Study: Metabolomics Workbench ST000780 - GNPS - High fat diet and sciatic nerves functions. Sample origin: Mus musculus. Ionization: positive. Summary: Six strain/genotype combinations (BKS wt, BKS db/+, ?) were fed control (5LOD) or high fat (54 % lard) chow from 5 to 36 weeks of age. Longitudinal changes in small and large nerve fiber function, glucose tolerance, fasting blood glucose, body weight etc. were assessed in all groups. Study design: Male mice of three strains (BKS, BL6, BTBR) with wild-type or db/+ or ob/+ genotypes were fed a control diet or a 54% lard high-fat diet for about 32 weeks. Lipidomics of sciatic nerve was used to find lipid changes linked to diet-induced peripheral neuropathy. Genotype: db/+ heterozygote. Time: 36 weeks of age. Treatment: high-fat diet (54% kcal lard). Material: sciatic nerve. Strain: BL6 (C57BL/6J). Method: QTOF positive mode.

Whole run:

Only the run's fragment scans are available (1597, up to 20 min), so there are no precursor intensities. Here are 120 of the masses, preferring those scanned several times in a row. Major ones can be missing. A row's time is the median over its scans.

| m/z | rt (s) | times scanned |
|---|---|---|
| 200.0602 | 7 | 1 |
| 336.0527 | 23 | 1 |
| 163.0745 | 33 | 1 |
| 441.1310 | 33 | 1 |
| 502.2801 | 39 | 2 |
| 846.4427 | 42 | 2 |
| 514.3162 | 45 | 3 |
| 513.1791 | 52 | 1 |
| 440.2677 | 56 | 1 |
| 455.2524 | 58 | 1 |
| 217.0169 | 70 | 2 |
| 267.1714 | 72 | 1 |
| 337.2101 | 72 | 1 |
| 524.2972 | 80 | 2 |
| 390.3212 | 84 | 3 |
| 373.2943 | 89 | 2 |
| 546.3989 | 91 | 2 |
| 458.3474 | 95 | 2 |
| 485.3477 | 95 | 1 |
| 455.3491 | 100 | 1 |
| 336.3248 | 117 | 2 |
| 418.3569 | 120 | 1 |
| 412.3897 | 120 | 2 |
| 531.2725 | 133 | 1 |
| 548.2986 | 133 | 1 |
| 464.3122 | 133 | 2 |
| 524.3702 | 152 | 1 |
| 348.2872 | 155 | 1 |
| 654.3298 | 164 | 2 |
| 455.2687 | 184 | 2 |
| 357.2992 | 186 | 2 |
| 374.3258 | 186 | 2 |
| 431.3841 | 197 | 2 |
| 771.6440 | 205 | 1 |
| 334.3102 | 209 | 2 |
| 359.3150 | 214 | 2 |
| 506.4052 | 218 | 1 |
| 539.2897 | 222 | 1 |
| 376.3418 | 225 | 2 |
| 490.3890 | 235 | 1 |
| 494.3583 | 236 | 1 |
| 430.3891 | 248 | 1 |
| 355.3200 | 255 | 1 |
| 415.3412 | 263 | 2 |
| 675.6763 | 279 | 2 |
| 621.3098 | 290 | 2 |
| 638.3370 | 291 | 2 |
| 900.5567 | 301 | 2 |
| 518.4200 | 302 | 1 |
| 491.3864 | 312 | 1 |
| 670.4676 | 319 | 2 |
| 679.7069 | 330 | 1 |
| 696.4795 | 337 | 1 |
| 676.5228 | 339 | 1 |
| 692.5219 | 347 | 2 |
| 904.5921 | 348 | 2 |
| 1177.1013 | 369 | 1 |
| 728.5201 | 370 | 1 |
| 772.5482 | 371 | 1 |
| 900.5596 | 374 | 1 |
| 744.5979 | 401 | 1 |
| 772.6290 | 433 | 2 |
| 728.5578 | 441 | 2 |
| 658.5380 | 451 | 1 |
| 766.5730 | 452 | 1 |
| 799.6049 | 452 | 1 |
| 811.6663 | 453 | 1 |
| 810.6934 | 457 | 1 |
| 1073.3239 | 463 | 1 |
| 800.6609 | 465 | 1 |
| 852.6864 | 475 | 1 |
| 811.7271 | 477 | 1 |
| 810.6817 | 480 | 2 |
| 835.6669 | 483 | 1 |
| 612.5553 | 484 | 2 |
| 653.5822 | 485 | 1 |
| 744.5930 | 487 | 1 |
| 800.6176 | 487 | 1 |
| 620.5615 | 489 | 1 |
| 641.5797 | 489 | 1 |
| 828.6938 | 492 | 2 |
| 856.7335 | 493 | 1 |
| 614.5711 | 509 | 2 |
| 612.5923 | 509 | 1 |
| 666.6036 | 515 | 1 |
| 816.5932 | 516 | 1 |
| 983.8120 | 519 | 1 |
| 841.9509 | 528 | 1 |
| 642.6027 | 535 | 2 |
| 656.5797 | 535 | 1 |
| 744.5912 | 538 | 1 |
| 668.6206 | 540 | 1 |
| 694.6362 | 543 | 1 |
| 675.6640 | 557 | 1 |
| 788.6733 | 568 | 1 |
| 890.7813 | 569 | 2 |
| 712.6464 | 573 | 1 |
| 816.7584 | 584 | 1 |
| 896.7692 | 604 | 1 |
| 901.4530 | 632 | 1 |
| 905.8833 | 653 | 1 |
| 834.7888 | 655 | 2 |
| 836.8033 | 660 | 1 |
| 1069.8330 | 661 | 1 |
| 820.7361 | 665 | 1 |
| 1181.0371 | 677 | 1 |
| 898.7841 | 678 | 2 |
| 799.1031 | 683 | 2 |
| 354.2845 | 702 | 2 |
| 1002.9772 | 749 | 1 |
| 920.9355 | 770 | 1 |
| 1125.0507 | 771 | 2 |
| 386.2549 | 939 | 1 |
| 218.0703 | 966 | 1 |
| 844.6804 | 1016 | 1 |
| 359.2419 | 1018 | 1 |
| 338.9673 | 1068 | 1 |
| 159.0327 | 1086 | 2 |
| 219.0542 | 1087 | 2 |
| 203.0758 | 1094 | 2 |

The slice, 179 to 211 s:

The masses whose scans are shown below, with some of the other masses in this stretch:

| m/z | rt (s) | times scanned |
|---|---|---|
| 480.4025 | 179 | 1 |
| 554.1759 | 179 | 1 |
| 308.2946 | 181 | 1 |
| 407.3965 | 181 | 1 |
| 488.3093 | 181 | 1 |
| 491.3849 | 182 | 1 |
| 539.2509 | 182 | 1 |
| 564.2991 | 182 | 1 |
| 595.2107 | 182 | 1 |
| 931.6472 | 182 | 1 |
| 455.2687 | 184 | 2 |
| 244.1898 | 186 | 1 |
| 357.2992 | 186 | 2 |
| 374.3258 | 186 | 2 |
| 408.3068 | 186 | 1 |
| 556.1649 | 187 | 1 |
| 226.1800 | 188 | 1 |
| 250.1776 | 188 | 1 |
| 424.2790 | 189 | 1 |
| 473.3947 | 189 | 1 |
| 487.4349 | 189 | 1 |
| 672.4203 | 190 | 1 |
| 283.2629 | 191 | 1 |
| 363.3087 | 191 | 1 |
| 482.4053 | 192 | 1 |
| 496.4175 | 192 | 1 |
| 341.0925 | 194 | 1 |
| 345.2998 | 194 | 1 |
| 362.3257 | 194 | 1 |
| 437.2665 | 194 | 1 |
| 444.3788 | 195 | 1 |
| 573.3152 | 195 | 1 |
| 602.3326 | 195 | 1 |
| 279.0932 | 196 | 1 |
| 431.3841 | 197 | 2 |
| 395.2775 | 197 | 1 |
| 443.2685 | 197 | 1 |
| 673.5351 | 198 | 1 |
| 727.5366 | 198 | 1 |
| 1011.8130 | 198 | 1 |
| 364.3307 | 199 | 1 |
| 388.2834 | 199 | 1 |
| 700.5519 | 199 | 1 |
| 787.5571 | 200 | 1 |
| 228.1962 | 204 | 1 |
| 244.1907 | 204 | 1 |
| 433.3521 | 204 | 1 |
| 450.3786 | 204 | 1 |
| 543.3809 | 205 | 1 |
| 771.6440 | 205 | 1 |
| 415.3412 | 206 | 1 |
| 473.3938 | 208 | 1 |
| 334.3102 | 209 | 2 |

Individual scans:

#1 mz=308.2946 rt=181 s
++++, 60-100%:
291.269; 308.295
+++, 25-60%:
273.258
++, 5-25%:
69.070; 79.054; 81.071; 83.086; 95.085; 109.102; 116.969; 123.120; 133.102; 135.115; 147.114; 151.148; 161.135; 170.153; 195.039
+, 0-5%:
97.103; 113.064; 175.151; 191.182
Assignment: The ion is C20H38NO+. (p = 0.98).
Fragment ions: m/z 69.070 C5H9+ | m/z 79.054 C6H7+ | m/z 83.086 C6H11+ | m/z 95.085 C7H11+ | m/z 109.102 C8H13+ (C12H25NO lost) | m/z 133.102 C10H13+ | m/z 151.148 C11H19+ (C9H19NO lost) | m/z 170.153 C10H20NO+ (C10H18 lost) | m/z 273.258 C20H33+ (H2O + NH3 lost) | m/z 291.269 C20H35O+ (NH3 lost) | m/z 308.295 precursor

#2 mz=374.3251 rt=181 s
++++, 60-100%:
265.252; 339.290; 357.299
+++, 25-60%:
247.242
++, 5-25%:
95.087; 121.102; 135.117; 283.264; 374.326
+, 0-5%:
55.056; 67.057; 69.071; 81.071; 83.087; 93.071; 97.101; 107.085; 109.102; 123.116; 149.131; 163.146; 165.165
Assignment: Lipid MG 18:1 (C21H40O4, [M+NH4]+); chains and positions are not fixed. (p = 0.91).
Fragment ions: m/z 121.102 C9H13+ | m/z 135.117 C10H15+ | m/z 247.242 C18H31+ | m/z 265.252 C18H33O+ | m/z 283.264 C18H35O2+ (C3H9NO2 lost) | m/z 339.290 C21H39O3+ (H2O + NH3 lost) | m/z 357.299 C21H41O4+ (NH3 lost) | m/z 374.326 precursor

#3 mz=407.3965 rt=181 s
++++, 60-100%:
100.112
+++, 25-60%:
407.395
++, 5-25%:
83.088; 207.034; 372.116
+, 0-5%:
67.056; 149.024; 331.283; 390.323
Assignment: Small ions: 100.112 C6H14N+. Candidate ion formulas, none certain: C26H51N2O+ 0.11.

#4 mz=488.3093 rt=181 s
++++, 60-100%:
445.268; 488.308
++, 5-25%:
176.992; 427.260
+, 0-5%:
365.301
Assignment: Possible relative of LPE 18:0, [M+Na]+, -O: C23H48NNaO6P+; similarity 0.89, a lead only.

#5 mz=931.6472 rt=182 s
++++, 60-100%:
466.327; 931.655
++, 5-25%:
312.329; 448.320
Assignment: Tentative composition C46H97N2O12P2+. (p = 0.80)

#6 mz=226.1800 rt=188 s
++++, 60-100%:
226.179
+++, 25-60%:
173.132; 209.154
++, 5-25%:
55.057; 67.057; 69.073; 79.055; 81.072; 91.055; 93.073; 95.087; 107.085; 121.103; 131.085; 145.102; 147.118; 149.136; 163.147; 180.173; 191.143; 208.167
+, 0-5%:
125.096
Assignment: The ion is C13H24NO2+. A better scan would help confirm this. (p = 0.98).
Fragment ions: m/z 79.055 C6H7+ (C7H17NO2 lost) | m/z 91.055 C7H7+ | m/z 107.085 C8H11+ (C5H13NO2 lost) | m/z 125.096 C8H13O+ (C5H11NO lost) | m/z 131.085 C10H11+ | m/z 145.102 C11H13+ | m/z 147.118 C11H15+ | m/z 173.132 C13H17+ (2 H2O + NH3 lost) | m/z 191.143 C13H19O+ (H2O + NH3 lost) | m/z 209.154 C13H21O2+ (NH3 lost) | m/z 226.179 precursor

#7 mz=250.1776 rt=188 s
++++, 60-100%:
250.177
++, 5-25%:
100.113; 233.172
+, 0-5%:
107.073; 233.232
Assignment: The ion is C13H25NNaO2+. This ion alone may not settle the call.

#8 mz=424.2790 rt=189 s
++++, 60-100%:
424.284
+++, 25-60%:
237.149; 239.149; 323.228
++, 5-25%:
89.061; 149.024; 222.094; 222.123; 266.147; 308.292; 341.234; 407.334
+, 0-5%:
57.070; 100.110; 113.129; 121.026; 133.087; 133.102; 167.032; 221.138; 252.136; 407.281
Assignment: Small ions: 133.102 C10H13+, 133.087 C6H13O3+, 89.061 C4H9O2+, 57.070 C4H9+. Often a marker: 89.061 (polyethylene glycol unit); isomers are possible.

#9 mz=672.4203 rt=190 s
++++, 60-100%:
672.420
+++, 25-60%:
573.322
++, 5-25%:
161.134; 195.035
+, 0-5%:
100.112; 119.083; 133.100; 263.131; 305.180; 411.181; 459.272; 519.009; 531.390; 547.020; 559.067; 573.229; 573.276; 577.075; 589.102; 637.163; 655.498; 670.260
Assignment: Small ions: 161.134 C12H17+, 100.112 C6H14N+. Candidate ion formulas, none certain: C33H64NNaO9P+ 0.29.

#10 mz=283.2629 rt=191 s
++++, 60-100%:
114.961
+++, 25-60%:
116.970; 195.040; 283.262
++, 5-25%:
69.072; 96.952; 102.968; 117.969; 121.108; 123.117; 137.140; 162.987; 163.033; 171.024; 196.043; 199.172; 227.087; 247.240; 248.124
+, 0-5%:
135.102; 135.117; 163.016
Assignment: Tentative composition C18H35O2+. This spectrum alone may not be enough to confirm it. Much of the strong signal is not assigned to this ion.

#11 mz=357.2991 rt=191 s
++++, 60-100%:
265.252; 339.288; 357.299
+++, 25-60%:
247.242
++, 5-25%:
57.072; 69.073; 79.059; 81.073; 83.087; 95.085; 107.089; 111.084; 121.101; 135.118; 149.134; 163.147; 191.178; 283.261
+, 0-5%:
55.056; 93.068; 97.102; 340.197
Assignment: Elutes with scan 2, and the two masses fit one molecule, C21H40O4, as [M+NH4]+ there and [M+H]+ here. [M+H]+ of MG 18:1, C21H40O4; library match, given at the level the spectrum supports.
Fragment ions: m/z 95.085 C7H11+ | m/z 97.102 C7H13+ | m/z 121.101 C9H13+ | m/z 135.118 C10H15+ | m/z 247.242 C18H31+ | m/z 265.252 C18H33O+ (C3H8O3 lost) | m/z 357.299 precursor

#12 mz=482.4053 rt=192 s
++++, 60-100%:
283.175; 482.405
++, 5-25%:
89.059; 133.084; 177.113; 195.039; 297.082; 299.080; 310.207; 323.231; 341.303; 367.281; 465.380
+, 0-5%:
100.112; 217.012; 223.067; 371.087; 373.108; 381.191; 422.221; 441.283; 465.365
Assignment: Ion C25H56NO7+, likely [M+NH4]+ of C25H52O7; structure open. A better scan would help confirm this. (p = 0.87).
Fragment ions: m/z 283.175 C12H27O7+ (C13H29N lost) | m/z 465.380 C25H53O7+ (NH3 lost) | m/z 482.405 precursor
Possible structures for C25H52O7 [M+NH4]+ (probability): CCCCCCCCCCCCCOCCOCCOCCOCCOCCOCCO (0.21) | CCCCCCCCCCCC(C)OCCOCCOCCOCCOCCOCCO (in silico) (0.07) | none of these (0.72)

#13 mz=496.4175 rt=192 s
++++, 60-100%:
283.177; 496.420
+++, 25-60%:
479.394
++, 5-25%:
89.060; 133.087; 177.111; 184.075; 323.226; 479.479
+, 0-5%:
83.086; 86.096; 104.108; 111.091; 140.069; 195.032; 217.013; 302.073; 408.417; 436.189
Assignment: Ion C26H58NO7+, likely [M+NH4]+ of C26H54O7; structure open. (p = 0.95).
Fragment ions: m/z 283.177 C12H27O7+ | m/z 479.394 C26H55O7+ (NH3 lost) | m/z 496.420 precursor

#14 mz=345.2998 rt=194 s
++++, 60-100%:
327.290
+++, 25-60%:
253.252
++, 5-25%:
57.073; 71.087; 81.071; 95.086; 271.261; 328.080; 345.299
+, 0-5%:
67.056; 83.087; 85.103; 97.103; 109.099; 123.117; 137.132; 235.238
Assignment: Tentative composition C20H41O4+. A better scan would help confirm this. (p = 0.58).
Fragment ions: m/z 81.071 C6H9+ | m/z 95.086 C7H11+ | m/z 253.252 C17H33O+ (C3H8O3 lost) | m/z 327.290 C20H39O3+ (H2O lost) | m/z 345.299 precursor

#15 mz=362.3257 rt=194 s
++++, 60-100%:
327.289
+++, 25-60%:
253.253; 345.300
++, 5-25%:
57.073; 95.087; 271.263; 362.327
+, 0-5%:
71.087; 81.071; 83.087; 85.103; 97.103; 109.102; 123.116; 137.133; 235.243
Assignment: Probably MG 17:0, C20H40O4, as [M+NH4]+. (p = 0.83).
Fragment ions: m/z 95.087 C7H11+ | m/z 253.253 C17H33O+ | m/z 271.263 C17H35O2+ (C3H9NO2 lost) | m/z 327.289 C20H39O3+ (H2O + NH3 lost) | m/z 345.300 C20H41O4+ (NH3 lost) | m/z 362.327 precursor

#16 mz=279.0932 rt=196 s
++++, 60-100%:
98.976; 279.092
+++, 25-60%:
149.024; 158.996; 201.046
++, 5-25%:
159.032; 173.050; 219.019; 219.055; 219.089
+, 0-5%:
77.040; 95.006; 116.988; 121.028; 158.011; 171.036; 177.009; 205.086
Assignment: The ion is C18H16OP+. Much of the strong signal is not assigned to this ion.

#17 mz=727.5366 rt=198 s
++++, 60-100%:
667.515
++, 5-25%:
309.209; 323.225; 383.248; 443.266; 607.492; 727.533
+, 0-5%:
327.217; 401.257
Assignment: Candidate ion formulas, none certain: C40H76N2O7P+ 0.28.

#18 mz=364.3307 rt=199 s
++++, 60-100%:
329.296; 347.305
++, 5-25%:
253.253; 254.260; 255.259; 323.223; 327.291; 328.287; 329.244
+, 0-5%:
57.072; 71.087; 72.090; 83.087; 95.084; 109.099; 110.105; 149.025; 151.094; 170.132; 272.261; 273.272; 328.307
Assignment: Neutral losses: NH3 to 347.305, H2O + NH3 to 329.296. Candidate ion formulas, none certain: C22H42N3O+ 0.93. If right, neutral C22H41N3O, [M+H]+. Assuming C22H42N3O+: peaks explained: 347.305 C22H39N2O+, 329.296 C22H37N2+, 254.260 C15H32N3+, 253.253 C17H33O+.

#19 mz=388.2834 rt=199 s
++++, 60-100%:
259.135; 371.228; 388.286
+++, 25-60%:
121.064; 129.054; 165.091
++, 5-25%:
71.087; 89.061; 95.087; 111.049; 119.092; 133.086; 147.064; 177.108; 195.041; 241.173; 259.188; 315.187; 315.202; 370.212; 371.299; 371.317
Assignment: Tentative composition C24H38NO3+.

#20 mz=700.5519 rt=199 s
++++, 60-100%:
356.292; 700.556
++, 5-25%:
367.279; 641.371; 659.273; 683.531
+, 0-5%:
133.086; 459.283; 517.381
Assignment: [M+NH4]+ of C36H74O11; a weak lead is CCCCCCCCCCCCCCCCOCCOCCOCCOCCOCCOCCOCCOCCOCCOCCO or something close to it. (p = 0.67). Class: Organooxygen compounds.
Fragment ions: m/z 683.531 C36H75O11+ (NH3 lost) | m/z 700.556 precursor

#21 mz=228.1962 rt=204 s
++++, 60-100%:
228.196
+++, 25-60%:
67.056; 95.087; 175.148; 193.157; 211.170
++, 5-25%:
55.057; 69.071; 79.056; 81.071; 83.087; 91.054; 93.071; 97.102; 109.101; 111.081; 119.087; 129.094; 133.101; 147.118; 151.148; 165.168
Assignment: The ion is C13H26NO2+. (p = 1.00). Class: Fatty Acyls.
Fragment ions: m/z 81.071 C6H9+ (C7H17NO2 lost) | m/z 91.054 C7H7+ | m/z 95.087 C7H11+ (C6H15NO2 lost) | m/z 97.102 C7H13+ (C6H13NO2 lost) | m/z 109.101 C8H13+ (C5H13NO2 lost) | m/z 111.081 C7H11O+ (C6H15NO lost) | m/z 133.101 C10H13+ | m/z 151.148 C11H19+ (C2H7NO2 lost) | m/z 175.148 C13H19+ (2 H2O + NH3 lost) | m/z 211.170 C13H23O2+ (NH3 lost) | m/z 228.196 precursor

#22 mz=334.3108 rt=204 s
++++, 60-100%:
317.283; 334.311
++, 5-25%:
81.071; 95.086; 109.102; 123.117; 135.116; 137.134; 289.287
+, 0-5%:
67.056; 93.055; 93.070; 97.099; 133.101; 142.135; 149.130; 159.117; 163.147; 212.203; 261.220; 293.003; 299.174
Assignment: The ion is C22H40NO+. (p = 0.99).
Fragment ions: m/z 81.071 C6H9+ | m/z 93.070 C7H9+ | m/z 95.086 C7H11+ | m/z 109.102 C8H13+ | m/z 123.117 C9H15+ | m/z 133.101 C10H13+ | m/z 135.116 C10H15+ (C12H25NO lost) | m/z 159.117 C12H15+ | m/z 317.283 C22H37O+ (NH3 lost) | m/z 334.311 precursor

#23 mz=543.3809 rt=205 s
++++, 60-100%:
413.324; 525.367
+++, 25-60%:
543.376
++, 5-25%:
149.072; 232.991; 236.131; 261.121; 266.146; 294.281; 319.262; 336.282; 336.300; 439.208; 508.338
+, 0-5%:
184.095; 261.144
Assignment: Ion C29H55N2O5S+, likely [M+H]+ of C29H54N2O5S; structure open. A better scan would help confirm this. (p = 0.86).
Fragment ions: m/z 149.072 C8H9N2O+ | m/z 236.131 C10H22NO3S+ | m/z 294.281 C19H36NO+ | m/z 319.262 C21H35O2+ | m/z 413.324 C28H45S+
Possible structures for C29H54N2O5S [M+H]+ (probability): CCCCCCCCC=CCCCCCCCC(=O)SCCNC(=O)CCNC(=O)C(O)C(C)(C)CO (in silico) (0.14) | none of these (0.86)

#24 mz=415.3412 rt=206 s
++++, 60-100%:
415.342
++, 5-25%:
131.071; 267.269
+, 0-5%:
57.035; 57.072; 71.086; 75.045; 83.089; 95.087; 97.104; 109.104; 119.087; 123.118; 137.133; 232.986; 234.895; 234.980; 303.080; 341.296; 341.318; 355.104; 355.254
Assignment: Ion C24H47O5+, likely [M+H]+ of C24H46O5; structure open. A better scan would help confirm this. (p = 0.74).
Fragment ions: m/z 71.086 C5H11+ | m/z 75.045 C3H7O2+ | m/z 119.087 C9H11+ | m/z 123.118 C9H15+ | m/z 131.071 C6H11O3+ | m/z 137.133 C10H17+ | m/z 267.269 C18H35O+ (C6H12O4 lost) | m/z 415.342 precursor

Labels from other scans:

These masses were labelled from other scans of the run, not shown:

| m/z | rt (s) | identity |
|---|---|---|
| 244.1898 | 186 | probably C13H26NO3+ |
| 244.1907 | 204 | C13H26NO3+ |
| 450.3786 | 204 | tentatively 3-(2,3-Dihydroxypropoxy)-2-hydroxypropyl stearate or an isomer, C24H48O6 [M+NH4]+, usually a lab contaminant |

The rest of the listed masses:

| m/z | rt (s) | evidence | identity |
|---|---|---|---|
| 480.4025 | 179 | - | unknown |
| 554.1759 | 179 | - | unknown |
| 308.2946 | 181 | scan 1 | C20H38NO+ |
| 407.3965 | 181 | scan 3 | unknown |
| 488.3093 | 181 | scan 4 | unknown |
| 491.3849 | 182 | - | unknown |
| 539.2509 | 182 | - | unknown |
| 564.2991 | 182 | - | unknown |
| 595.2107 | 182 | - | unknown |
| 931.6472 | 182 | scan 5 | tentatively C46H97N2O12P2+ |
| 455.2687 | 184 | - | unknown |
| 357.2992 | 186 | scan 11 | putatively MG 18:1, C21H40O4 [M+H]+ |
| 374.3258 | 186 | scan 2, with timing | probably [M+NH4]+ of the molecule that gives 357.2992 (putatively MG 18:1) |
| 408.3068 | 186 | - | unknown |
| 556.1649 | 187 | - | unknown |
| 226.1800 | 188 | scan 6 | probably C13H24NO2+ |
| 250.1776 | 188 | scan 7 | probably C13H25NNaO2+ |
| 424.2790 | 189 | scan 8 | unknown |
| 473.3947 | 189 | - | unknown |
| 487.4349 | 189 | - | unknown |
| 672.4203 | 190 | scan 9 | unknown |
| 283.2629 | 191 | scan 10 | tentatively C18H35O2+ (the spectrum may be mixed) |
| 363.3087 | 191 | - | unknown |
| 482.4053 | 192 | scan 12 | probably C25H52O7 [M+NH4]+ |
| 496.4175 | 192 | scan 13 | probably C26H54O7 [M+NH4]+ |
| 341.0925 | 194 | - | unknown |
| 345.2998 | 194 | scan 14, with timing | probably [M+H]+ of the molecule that gives 362.3257 (likely MG 17:0) |
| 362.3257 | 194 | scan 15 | likely MG 17:0, C20H40O4 [M+NH4]+ |
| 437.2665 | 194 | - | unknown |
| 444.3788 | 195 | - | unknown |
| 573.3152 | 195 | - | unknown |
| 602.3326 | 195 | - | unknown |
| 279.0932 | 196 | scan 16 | probably C18H16OP+ (the spectrum may be mixed) |
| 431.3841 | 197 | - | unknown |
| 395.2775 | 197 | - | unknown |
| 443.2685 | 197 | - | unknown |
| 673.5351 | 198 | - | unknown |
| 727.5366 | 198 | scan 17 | unknown |
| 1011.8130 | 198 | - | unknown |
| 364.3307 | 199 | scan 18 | unknown |
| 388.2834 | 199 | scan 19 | tentatively C24H38NO3+ |
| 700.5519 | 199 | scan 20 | tentatively CCCCCCCCCCCCCCCCOCCOCCOCCOCCOCCOCCOCCOCCOCCOCCO or an isomer, C36H74O11 [M+NH4]+, usually a lab contaminant |
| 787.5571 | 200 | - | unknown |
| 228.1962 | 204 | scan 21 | C13H26NO2+ |
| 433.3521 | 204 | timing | probably [M+H]+ of the molecule that gives 450.3786 (C24H48O6), usually a lab contaminant |
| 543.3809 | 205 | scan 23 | probably C29H54N2O5S [M+H]+ |
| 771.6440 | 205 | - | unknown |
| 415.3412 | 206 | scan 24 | probably C24H46O5 [M+H]+ |
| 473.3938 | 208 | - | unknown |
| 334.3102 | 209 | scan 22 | C22H40NO+ |

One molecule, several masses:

- At 186 s, 2 masses probably come from one molecule, putatively MG 18:1 (C21H40O4): 357.2992 [M+H]+ and 374.3258 [M+NH4]+.
- At 194 s, 2 masses probably come from one molecule, likely MG 17:0 (C20H40O4): 362.3257 [M+NH4]+ and 345.2998 [M+H]+.
- At 204 s, 2 masses probably come from one molecule, tentatively 3-(2,3-Dihydroxypropoxy)-2-hydroxypropyl stearate or an isomer (C24H48O6), usually a lab contaminant: 450.3786 [M+NH4]+ and 433.3521 [M+H]+.